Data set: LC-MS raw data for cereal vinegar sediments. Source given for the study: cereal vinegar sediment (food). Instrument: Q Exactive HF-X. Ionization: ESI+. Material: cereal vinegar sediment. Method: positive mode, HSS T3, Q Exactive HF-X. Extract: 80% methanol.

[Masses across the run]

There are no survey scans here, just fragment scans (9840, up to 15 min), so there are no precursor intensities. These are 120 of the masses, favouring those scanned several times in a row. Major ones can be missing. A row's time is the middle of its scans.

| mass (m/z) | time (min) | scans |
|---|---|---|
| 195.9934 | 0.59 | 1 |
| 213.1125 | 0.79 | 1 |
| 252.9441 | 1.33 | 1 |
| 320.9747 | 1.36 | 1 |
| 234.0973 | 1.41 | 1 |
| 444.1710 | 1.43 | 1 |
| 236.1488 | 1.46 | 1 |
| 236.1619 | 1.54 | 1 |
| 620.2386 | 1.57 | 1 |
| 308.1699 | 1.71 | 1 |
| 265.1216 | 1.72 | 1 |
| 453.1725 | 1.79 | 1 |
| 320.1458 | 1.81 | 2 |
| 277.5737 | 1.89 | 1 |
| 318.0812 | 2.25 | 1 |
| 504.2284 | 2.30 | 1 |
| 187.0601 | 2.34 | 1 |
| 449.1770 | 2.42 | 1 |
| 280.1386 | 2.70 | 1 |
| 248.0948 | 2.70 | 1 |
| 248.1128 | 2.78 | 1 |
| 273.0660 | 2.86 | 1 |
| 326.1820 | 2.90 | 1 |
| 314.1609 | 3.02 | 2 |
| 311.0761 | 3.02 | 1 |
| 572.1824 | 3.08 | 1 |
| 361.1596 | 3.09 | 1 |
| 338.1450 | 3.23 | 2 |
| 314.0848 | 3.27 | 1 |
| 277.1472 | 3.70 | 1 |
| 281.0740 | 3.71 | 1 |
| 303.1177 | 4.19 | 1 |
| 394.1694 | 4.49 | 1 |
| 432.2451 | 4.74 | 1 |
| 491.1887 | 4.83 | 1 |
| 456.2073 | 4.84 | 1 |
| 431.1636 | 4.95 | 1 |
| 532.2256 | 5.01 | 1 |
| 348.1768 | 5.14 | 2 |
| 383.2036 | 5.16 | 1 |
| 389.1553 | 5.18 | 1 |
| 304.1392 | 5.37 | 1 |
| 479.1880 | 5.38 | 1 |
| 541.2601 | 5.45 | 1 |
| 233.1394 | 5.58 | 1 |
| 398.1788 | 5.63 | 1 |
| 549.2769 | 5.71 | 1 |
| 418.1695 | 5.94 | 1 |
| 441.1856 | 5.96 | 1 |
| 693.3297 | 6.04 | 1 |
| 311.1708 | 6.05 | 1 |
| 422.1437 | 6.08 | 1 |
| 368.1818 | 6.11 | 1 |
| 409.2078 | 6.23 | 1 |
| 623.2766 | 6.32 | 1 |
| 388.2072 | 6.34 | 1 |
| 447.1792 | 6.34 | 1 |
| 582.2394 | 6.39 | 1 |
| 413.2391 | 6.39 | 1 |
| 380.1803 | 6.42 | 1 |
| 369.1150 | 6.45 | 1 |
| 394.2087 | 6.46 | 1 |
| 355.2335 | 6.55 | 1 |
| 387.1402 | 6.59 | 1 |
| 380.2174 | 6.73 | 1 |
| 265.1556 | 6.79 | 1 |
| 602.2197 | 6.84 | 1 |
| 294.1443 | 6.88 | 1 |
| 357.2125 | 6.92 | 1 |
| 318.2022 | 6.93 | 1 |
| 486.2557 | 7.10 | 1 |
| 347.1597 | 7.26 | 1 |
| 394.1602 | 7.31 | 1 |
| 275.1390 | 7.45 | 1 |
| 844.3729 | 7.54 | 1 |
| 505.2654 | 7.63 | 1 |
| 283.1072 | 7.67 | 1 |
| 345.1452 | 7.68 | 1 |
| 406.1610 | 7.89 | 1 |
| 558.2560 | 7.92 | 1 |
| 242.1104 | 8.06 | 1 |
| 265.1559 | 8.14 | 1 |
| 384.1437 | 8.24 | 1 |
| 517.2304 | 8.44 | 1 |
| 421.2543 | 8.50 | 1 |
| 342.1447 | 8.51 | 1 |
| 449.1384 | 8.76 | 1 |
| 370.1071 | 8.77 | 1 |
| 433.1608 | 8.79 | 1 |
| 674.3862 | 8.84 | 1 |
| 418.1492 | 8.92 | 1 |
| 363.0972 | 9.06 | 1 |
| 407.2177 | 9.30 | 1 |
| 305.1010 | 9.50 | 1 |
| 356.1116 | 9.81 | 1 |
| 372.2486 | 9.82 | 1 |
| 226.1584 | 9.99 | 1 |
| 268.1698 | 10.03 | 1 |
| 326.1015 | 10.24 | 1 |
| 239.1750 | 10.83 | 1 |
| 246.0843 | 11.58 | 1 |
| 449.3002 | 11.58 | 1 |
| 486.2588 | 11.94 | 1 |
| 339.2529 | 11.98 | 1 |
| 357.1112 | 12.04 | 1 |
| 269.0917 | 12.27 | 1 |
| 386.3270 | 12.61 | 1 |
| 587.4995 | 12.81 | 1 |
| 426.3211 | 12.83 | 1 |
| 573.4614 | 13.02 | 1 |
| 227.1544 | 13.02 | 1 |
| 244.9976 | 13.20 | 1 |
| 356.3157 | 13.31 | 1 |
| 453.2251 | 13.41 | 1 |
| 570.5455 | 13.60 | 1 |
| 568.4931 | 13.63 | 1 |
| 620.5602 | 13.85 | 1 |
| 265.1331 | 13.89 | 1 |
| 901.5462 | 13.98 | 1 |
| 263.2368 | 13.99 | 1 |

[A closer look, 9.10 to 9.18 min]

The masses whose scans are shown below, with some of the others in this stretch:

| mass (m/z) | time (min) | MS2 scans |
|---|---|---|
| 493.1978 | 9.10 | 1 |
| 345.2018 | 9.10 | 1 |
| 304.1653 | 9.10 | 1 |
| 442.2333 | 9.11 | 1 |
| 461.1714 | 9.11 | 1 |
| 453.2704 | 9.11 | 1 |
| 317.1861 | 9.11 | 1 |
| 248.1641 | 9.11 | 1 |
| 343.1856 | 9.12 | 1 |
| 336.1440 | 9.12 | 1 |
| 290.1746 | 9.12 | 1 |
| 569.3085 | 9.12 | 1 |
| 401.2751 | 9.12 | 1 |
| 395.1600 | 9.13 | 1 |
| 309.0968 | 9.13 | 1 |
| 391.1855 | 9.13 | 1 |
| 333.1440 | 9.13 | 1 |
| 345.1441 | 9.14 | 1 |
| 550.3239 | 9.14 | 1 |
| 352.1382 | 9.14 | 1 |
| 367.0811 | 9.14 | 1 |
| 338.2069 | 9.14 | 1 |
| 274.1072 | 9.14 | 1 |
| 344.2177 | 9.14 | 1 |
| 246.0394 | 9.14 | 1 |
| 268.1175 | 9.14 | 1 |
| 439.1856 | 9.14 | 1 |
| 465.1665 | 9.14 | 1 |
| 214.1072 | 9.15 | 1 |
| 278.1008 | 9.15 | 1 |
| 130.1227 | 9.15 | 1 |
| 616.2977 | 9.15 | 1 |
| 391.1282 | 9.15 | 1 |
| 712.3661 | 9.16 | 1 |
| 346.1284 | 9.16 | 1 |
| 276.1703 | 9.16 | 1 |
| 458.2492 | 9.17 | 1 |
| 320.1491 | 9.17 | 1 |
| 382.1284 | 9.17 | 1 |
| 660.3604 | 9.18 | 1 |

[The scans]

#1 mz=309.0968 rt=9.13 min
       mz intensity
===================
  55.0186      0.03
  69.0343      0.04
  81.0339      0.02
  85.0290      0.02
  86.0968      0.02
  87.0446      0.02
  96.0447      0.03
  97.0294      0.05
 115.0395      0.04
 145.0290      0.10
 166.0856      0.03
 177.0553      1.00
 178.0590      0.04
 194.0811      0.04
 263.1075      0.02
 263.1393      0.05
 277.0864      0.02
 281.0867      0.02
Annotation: Composition C15H17O7+; not identified further.
Peak formulas, by exact mass: 97.0294 C5H5O2+; 115.0395 C5H7O3+; 145.0290 C9H5O2+; 177.0553 C10H9O3+

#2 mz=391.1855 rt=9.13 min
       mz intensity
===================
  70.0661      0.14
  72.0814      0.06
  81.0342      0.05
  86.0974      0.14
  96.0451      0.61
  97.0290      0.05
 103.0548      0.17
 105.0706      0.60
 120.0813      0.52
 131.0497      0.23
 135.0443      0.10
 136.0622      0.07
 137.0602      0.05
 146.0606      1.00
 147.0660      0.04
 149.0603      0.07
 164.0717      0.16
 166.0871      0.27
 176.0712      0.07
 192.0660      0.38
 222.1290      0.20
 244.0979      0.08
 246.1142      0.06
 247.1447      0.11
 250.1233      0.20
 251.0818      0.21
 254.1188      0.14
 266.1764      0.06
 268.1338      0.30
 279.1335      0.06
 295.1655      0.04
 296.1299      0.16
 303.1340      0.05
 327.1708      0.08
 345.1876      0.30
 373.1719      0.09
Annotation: Tentative composition C20H27N2O6+. This scan alone may not settle the call.
Peak formulas, by exact mass: 70.0661 C4H8N+; 72.0814 C4H10N+; 81.0342 C5H5O+; 86.0974 C5H12N+; 96.0451 C5H6NO+; 97.0290 C5H5O2+; 103.0548 C8H7+; 105.0706 C8H9+; 120.0813 C8H10N+; 131.0497 C9H7O+; 135.0443 C8H7O2+; 137.0602 C8H9O2+; 146.0606 C9H8NO+; 149.0603 C9H9O2+; 164.0717 C9H10NO2+; 166.0871 C9H12NO2+; 176.0712 C10H10NO2+; 192.0660 C10H10NO3+; 222.1290 C16H16N+; 244.0979 C14H14NO3+; 246.1142 C14H16NO3+; 247.1447 C14H19N2O2+; 250.1233 C17H16NO+; 254.1188 C16H16NO2+; 266.1764 C15H24NO3+; 268.1338 C17H18NO2+; 296.1299 C18H18NO3+; 327.1708 C19H23N2O3+ (loss of CH2O2 + H2O)

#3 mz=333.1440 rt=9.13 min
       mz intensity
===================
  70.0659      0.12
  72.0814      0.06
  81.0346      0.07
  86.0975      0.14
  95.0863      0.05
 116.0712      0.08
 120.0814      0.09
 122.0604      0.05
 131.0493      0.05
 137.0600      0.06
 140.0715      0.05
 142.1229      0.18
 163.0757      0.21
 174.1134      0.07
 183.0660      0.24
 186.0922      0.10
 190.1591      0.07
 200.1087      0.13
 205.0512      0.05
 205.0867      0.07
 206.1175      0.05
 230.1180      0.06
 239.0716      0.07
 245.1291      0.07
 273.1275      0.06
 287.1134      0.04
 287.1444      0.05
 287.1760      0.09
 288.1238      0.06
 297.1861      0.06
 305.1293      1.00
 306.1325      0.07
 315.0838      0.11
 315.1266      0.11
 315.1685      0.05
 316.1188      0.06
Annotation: Fragments with one fitting formula: 174.1134 C8H16NO3+, 142.1229 C8H16NO+, 140.0715 C7H10NO2+, 122.0604 C7H8NO+, 120.0814 C8H10N+, 116.0712 C5H10NO2+, 95.0863 C7H11+, 72.0814 C4H10N+, 70.0659 C4H8N+.

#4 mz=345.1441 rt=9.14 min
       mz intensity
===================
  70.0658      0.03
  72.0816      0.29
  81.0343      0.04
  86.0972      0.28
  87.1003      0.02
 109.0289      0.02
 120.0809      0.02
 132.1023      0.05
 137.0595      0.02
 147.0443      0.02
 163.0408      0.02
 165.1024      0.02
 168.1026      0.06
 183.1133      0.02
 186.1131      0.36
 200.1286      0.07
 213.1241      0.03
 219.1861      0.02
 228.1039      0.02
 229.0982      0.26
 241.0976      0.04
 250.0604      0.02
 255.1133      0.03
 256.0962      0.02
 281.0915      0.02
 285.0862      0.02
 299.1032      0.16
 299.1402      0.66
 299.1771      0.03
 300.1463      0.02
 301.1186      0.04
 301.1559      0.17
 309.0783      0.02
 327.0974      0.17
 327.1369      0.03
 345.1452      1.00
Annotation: Likely formula C18H20N2O5 ([M+H]+, ion C18H21N2O5+).
Peak formulas, by exact mass: 70.0658 C4H8N+; 72.0816 C4H10N+; 81.0343 C5H5O+; 86.0972 C5H12N+; 132.1023 C6H14NO2+; 168.1026 C9H14NO2+; 186.1131 C9H16NO3+; 213.1241 C10H17N2O3+; 229.0982 C13H13N2O2+; 241.0976 C14H13N2O2+; 255.1133 C15H15N2O2+ (loss of C3H6O3); 299.1032 C16H15N2O4+ (loss of C2H6O); 299.1402 C17H19N2O3+ (loss of CH2O2); 301.1559 C17H21N2O3+ (loss of CO2); 345.1452 precursor

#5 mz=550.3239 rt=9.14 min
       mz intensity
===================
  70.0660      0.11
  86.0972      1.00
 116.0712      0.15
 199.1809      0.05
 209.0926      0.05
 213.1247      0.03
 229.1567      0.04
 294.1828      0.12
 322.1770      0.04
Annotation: Likely formula C27H43N5O7 ([M+H]+, ion C27H44N5O7+). Another ion of the same compound would help confirm this.
Peak formulas, by exact mass: 70.0660 C4H8N+; 86.0972 C5H12N+; 116.0712 C5H10NO2+; 199.1809 C11H23N2O+; 209.0926 C10H13N2O3+; 294.1828 C15H24N3O3+; 322.1770 C16H24N3O4+

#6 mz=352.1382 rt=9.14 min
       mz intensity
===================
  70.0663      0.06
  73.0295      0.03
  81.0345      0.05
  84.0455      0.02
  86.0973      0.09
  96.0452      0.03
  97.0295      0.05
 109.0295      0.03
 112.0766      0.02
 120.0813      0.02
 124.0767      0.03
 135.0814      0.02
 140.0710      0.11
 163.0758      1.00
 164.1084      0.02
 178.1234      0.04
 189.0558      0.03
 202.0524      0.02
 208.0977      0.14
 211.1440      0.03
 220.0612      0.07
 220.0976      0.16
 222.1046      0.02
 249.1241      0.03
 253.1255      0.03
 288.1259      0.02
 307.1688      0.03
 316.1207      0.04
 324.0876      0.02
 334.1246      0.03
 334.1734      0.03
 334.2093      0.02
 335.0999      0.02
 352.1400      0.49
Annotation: Tentative composition C17H22NO7+. This scan alone may not settle the call.
Peak formulas, by exact mass: 70.0663 C4H8N+; 81.0345 C5H5O+; 86.0973 C5H12N+; 97.0295 C5H5O2+; 140.0710 C7H10NO2+; 163.0758 C10H11O2+; 208.0977 C11H14NO3+; 220.0612 C11H10NO4+; 220.0976 C12H14NO3+; 352.1400 precursor

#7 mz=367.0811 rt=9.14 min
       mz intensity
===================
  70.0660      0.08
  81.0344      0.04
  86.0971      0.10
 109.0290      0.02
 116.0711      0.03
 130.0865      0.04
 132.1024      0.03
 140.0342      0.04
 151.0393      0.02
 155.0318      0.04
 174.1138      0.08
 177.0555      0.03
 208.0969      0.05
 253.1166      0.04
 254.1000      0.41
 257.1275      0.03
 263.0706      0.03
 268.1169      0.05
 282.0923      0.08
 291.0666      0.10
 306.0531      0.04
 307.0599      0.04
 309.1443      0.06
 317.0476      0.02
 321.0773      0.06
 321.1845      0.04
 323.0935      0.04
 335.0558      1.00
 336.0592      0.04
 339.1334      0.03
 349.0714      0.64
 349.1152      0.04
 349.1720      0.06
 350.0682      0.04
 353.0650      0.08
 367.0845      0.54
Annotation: Neutral losses: H2O to 349.0714, CH4O to 335.0558. Fragments with one fitting formula: 174.1138 C8H16NO3+, 86.0971 C5H12N+, 70.0660 C4H8N+.

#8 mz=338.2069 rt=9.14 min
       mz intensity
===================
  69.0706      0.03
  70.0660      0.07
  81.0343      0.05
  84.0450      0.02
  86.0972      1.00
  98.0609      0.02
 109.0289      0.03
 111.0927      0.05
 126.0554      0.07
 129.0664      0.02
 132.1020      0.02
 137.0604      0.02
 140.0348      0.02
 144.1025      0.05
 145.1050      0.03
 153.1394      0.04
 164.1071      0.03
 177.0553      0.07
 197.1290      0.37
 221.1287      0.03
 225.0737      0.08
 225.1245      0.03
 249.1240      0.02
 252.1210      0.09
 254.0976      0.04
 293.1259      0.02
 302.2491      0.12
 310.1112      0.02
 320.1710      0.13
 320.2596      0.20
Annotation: Fragments with one fitting formula: 126.0554 C6H8NO2+, 111.0927 C6H11N2+, 86.0972 C5H12N+, 81.0343 C5H5O+, 70.0660 C4H8N+. Candidate ion formulas, none certain: C17H28N3O4+, score 0.24.

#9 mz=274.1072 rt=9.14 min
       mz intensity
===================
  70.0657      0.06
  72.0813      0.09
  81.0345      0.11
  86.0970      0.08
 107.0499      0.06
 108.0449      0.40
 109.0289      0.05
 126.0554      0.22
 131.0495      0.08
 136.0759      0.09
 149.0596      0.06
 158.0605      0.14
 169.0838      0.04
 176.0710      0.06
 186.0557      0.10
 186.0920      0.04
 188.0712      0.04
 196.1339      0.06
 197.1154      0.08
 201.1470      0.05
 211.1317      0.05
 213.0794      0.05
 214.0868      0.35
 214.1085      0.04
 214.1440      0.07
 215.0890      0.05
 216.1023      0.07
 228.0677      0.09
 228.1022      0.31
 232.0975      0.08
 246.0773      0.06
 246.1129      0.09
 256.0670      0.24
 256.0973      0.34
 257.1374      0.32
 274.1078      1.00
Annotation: Composition C15H16NO4+; not identified further.
Peak formulas, by exact mass: 70.0657 C4H8N+; 72.0813 C4H10N+; 81.0345 C5H5O+; 107.0499 C7H7O+; 108.0449 C6H6NO+; 109.0289 C6H5O2+; 126.0554 C6H8NO2+; 131.0495 C9H7O+; 136.0759 C8H10NO+; 149.0596 C9H9O2+; 158.0605 C10H8NO+; 176.0710 C10H10NO2+ (loss of C5H6O2); 186.0557 C11H8NO2+ (loss of C4H8O2); 186.0920 C12H12NO+ (loss of C3H4O3); 188.0712 C11H10NO2+ (loss of C4H6O2); 213.0794 C13H11NO2+•; 214.0868 C13H12NO2+ (loss of C2H4O2); 216.1023 C13H14NO2+ (loss of C2H2O2); 228.1022 C14H14NO2+ (loss of CH2O2); 232.0975 C13H14NO3+ (loss of C2H2O); 246.0773 C13H12NO4+ (loss of C2H4); 246.1129 C14H16NO3+ (loss of CO); 256.0973 C15H14NO3+ (loss of H2O); 274.1078 precursor

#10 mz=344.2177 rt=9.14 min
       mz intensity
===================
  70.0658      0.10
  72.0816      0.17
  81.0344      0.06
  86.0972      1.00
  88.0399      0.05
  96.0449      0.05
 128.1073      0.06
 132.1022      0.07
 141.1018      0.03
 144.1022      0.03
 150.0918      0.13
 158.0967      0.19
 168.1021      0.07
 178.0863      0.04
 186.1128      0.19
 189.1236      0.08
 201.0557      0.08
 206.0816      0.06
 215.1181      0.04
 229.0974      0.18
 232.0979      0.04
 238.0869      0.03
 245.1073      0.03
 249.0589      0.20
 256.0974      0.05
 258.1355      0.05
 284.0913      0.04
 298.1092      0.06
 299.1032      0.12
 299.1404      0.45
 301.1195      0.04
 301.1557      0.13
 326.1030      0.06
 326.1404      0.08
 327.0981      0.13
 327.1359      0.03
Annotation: Tentative composition C16H30N3O5+.
Peak formulas, by exact mass: 70.0658 C4H8N+; 72.0816 C4H10N+; 81.0344 C5H5O+; 86.0972 C5H12N+; 88.0399 C3H6NO2+; 96.0449 C5H6NO+; 128.1073 C7H14NO+; 132.1022 C6H14NO2+; 150.0918 C9H12NO+; 158.0967 C11H12N+; 168.1021 C9H14NO2+; 178.0863 C10H12NO2+; 186.1128 C9H16NO3+; 189.1236 C8H17N2O3+; 215.1181 C13H15N2O+; 258.1355 C12H20NO5+ (loss of C4H10N2)

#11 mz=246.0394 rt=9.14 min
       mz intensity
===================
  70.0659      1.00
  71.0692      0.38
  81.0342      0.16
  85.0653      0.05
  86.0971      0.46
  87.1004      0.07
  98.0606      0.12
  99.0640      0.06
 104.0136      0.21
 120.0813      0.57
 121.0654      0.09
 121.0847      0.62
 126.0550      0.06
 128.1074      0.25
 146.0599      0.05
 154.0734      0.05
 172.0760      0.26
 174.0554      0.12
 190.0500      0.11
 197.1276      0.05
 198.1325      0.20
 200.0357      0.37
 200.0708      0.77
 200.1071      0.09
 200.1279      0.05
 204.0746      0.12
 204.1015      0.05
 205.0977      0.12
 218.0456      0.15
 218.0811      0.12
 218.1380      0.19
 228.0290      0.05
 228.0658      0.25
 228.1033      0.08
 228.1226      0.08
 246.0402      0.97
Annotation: Composition C12H8NO5+; not identified further. Another ion of the same compound would help confirm this.

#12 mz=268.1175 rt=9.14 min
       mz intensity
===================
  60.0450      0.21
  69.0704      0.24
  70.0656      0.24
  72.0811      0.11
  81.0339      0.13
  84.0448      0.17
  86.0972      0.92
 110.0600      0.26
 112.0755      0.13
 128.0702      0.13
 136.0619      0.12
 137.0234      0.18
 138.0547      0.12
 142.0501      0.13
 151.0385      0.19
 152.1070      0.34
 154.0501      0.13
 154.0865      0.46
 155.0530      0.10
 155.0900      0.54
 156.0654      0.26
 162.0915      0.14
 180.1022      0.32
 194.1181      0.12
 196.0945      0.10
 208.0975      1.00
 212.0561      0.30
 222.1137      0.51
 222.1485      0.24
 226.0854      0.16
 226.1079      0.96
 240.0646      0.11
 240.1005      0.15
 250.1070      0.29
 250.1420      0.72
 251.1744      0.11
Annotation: Likely formula C13H17NO5 ([M+H]+, ion C13H18NO5+).
Peak formulas, by exact mass: 60.0450 C2H6NO+; 69.0704 C5H9+; 70.0656 C4H8N+; 72.0811 C4H10N+; 81.0339 C5H5O+; 84.0448 C4H6NO+; 86.0972 C5H12N+; 110.0600 C6H8NO+; 112.0755 C6H10NO+; 128.0702 C6H10NO2+; 136.0619 C4H10NO4+; 137.0234 C7H5O3+; 138.0547 C7H8NO2+; 142.0501 C6H8NO3+; 152.1070 C9H14NO+; 154.0501 C7H8NO3+; 154.0865 C8H12NO2+; 156.0654 C7H10NO3+; 162.0915 C10H12NO+; 180.1022 C10H14NO2+ (loss of C3H4O3); 194.1181 C11H16NO2+ (loss of C2H2O3); 208.0975 C11H14NO3+ (loss of C2H4O2); 212.0561 C9H10NO5+ (loss of C4H8); 222.1137 C12H16NO3+ (loss of CH2O2); 226.0854 C11H14O5+•; 226.1079 C11H16NO4+ (loss of C2H2O); 240.1005 C12H16O5+•

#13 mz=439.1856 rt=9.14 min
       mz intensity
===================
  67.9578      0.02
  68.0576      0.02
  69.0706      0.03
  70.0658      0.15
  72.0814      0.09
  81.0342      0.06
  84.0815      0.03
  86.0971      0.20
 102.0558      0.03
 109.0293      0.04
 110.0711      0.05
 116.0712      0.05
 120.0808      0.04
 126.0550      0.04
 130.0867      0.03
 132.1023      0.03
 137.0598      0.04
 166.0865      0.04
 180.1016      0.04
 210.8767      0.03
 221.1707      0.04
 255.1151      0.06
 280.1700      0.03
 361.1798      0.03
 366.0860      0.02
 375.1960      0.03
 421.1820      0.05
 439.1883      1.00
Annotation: Fragments with one fitting formula: 132.1023 C6H14NO2+, 130.0867 C6H12NO2+, 126.0550 C6H8NO2+, 120.0808 C8H10N+, 116.0712 C5H10NO2+, 109.0293 C6H5O2+, 102.0558 C4H8NO2+, 86.0971 C5H12N+, 84.0815 C5H10N+, 81.0342 C5H5O+, 72.0814 C4H10N+, 70.0658 C4H8N+, 69.0706 C5H9+.

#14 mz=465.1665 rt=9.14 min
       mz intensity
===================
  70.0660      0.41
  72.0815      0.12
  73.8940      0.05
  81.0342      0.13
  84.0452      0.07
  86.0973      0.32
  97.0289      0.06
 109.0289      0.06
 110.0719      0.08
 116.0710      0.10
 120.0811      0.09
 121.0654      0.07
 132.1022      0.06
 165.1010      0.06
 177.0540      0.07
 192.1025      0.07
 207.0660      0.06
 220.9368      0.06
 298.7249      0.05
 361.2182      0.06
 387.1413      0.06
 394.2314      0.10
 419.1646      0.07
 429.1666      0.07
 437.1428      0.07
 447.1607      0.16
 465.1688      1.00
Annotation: Fragments with one fitting formula: 132.1022 C6H14NO2+, 121.0654 C8H9O+, 120.0811 C8H10N+, 116.0710 C5H10NO2+, 110.0719 C5H8N3+, 109.0289 C6H5O2+, 97.0289 C5H5O2+, 86.0973 C5H12N+, 84.0452 C4H6NO+, 81.0342 C5H5O+, 72.0815 C4H10N+.

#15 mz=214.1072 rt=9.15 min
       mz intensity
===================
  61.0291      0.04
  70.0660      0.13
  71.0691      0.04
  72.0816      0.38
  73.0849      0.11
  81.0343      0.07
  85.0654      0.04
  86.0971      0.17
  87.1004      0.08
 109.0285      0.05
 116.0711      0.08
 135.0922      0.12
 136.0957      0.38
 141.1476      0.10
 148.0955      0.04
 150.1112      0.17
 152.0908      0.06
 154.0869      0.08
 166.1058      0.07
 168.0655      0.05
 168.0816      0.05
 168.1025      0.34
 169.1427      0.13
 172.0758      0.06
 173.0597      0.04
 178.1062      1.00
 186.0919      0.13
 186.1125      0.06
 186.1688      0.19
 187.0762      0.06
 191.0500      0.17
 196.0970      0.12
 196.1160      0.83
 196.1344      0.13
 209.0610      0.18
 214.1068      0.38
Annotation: Tentative composition C10H16NO4+.

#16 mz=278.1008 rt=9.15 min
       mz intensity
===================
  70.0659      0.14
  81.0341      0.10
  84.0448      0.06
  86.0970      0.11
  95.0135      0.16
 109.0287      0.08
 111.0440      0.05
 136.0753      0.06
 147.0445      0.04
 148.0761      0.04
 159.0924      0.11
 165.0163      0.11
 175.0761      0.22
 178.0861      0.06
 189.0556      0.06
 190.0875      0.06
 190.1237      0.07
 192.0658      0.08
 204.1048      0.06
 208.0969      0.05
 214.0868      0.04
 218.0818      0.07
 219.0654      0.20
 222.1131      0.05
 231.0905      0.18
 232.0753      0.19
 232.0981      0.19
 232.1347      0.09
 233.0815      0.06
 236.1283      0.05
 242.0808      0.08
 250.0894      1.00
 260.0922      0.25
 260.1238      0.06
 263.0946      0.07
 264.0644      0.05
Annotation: Neutral losses: H2O to 260.0922. Fragments with one fitting formula: 159.0924 C10H11N2+, 109.0287 C6H5O2+, 95.0135 C5H3O2+, 86.0970 C5H12N+, 84.0448 C4H6NO+, 81.0341 C5H5O+, 70.0659 C4H8N+.

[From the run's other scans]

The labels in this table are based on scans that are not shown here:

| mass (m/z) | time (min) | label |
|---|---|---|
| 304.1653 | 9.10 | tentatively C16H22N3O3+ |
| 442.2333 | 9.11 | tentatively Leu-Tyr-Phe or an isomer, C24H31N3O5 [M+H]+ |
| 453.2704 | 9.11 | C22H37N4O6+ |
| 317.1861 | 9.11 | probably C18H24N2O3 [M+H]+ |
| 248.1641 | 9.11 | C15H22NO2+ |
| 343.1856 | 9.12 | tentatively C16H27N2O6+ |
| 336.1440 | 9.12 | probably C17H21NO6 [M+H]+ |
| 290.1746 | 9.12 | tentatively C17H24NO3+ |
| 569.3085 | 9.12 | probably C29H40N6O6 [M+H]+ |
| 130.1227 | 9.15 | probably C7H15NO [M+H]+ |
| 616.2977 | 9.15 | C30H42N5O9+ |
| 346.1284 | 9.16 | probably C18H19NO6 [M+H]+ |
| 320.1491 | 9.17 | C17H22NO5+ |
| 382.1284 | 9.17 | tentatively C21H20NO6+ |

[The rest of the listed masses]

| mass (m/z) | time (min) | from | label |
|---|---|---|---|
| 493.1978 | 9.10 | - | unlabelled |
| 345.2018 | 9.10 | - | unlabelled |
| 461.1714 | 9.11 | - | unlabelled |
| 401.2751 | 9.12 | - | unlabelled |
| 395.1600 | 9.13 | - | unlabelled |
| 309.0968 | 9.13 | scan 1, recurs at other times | C15H17O7+ (perhaps background, or a peak's tail) |
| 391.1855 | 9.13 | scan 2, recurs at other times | tentatively C20H27N2O6+ (perhaps background, or a peak's tail) |
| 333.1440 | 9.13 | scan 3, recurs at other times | unlabelled (perhaps background, or a peak's tail) |
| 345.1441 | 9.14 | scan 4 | probably C18H20N2O5 [M+H]+ |
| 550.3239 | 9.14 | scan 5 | probably C27H43N5O7 [M+H]+ |
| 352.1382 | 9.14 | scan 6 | tentatively C17H22NO7+ |
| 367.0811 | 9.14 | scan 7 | unlabelled |
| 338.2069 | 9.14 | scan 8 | unlabelled |
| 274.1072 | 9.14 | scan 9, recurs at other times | C15H16NO4+ (perhaps background, or a peak's tail) |
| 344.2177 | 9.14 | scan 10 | tentatively C16H30N3O5+ |
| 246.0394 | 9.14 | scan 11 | probably C12H8NO5+ |
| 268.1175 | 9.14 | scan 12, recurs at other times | probably C13H17NO5 [M+H]+ (perhaps background, or a peak's tail) |
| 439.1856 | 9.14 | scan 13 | unlabelled |
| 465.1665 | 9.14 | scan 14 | unlabelled |
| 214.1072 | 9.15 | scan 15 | tentatively C10H16NO4+ |
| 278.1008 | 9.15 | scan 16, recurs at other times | unlabelled (perhaps background, or a peak's tail) |
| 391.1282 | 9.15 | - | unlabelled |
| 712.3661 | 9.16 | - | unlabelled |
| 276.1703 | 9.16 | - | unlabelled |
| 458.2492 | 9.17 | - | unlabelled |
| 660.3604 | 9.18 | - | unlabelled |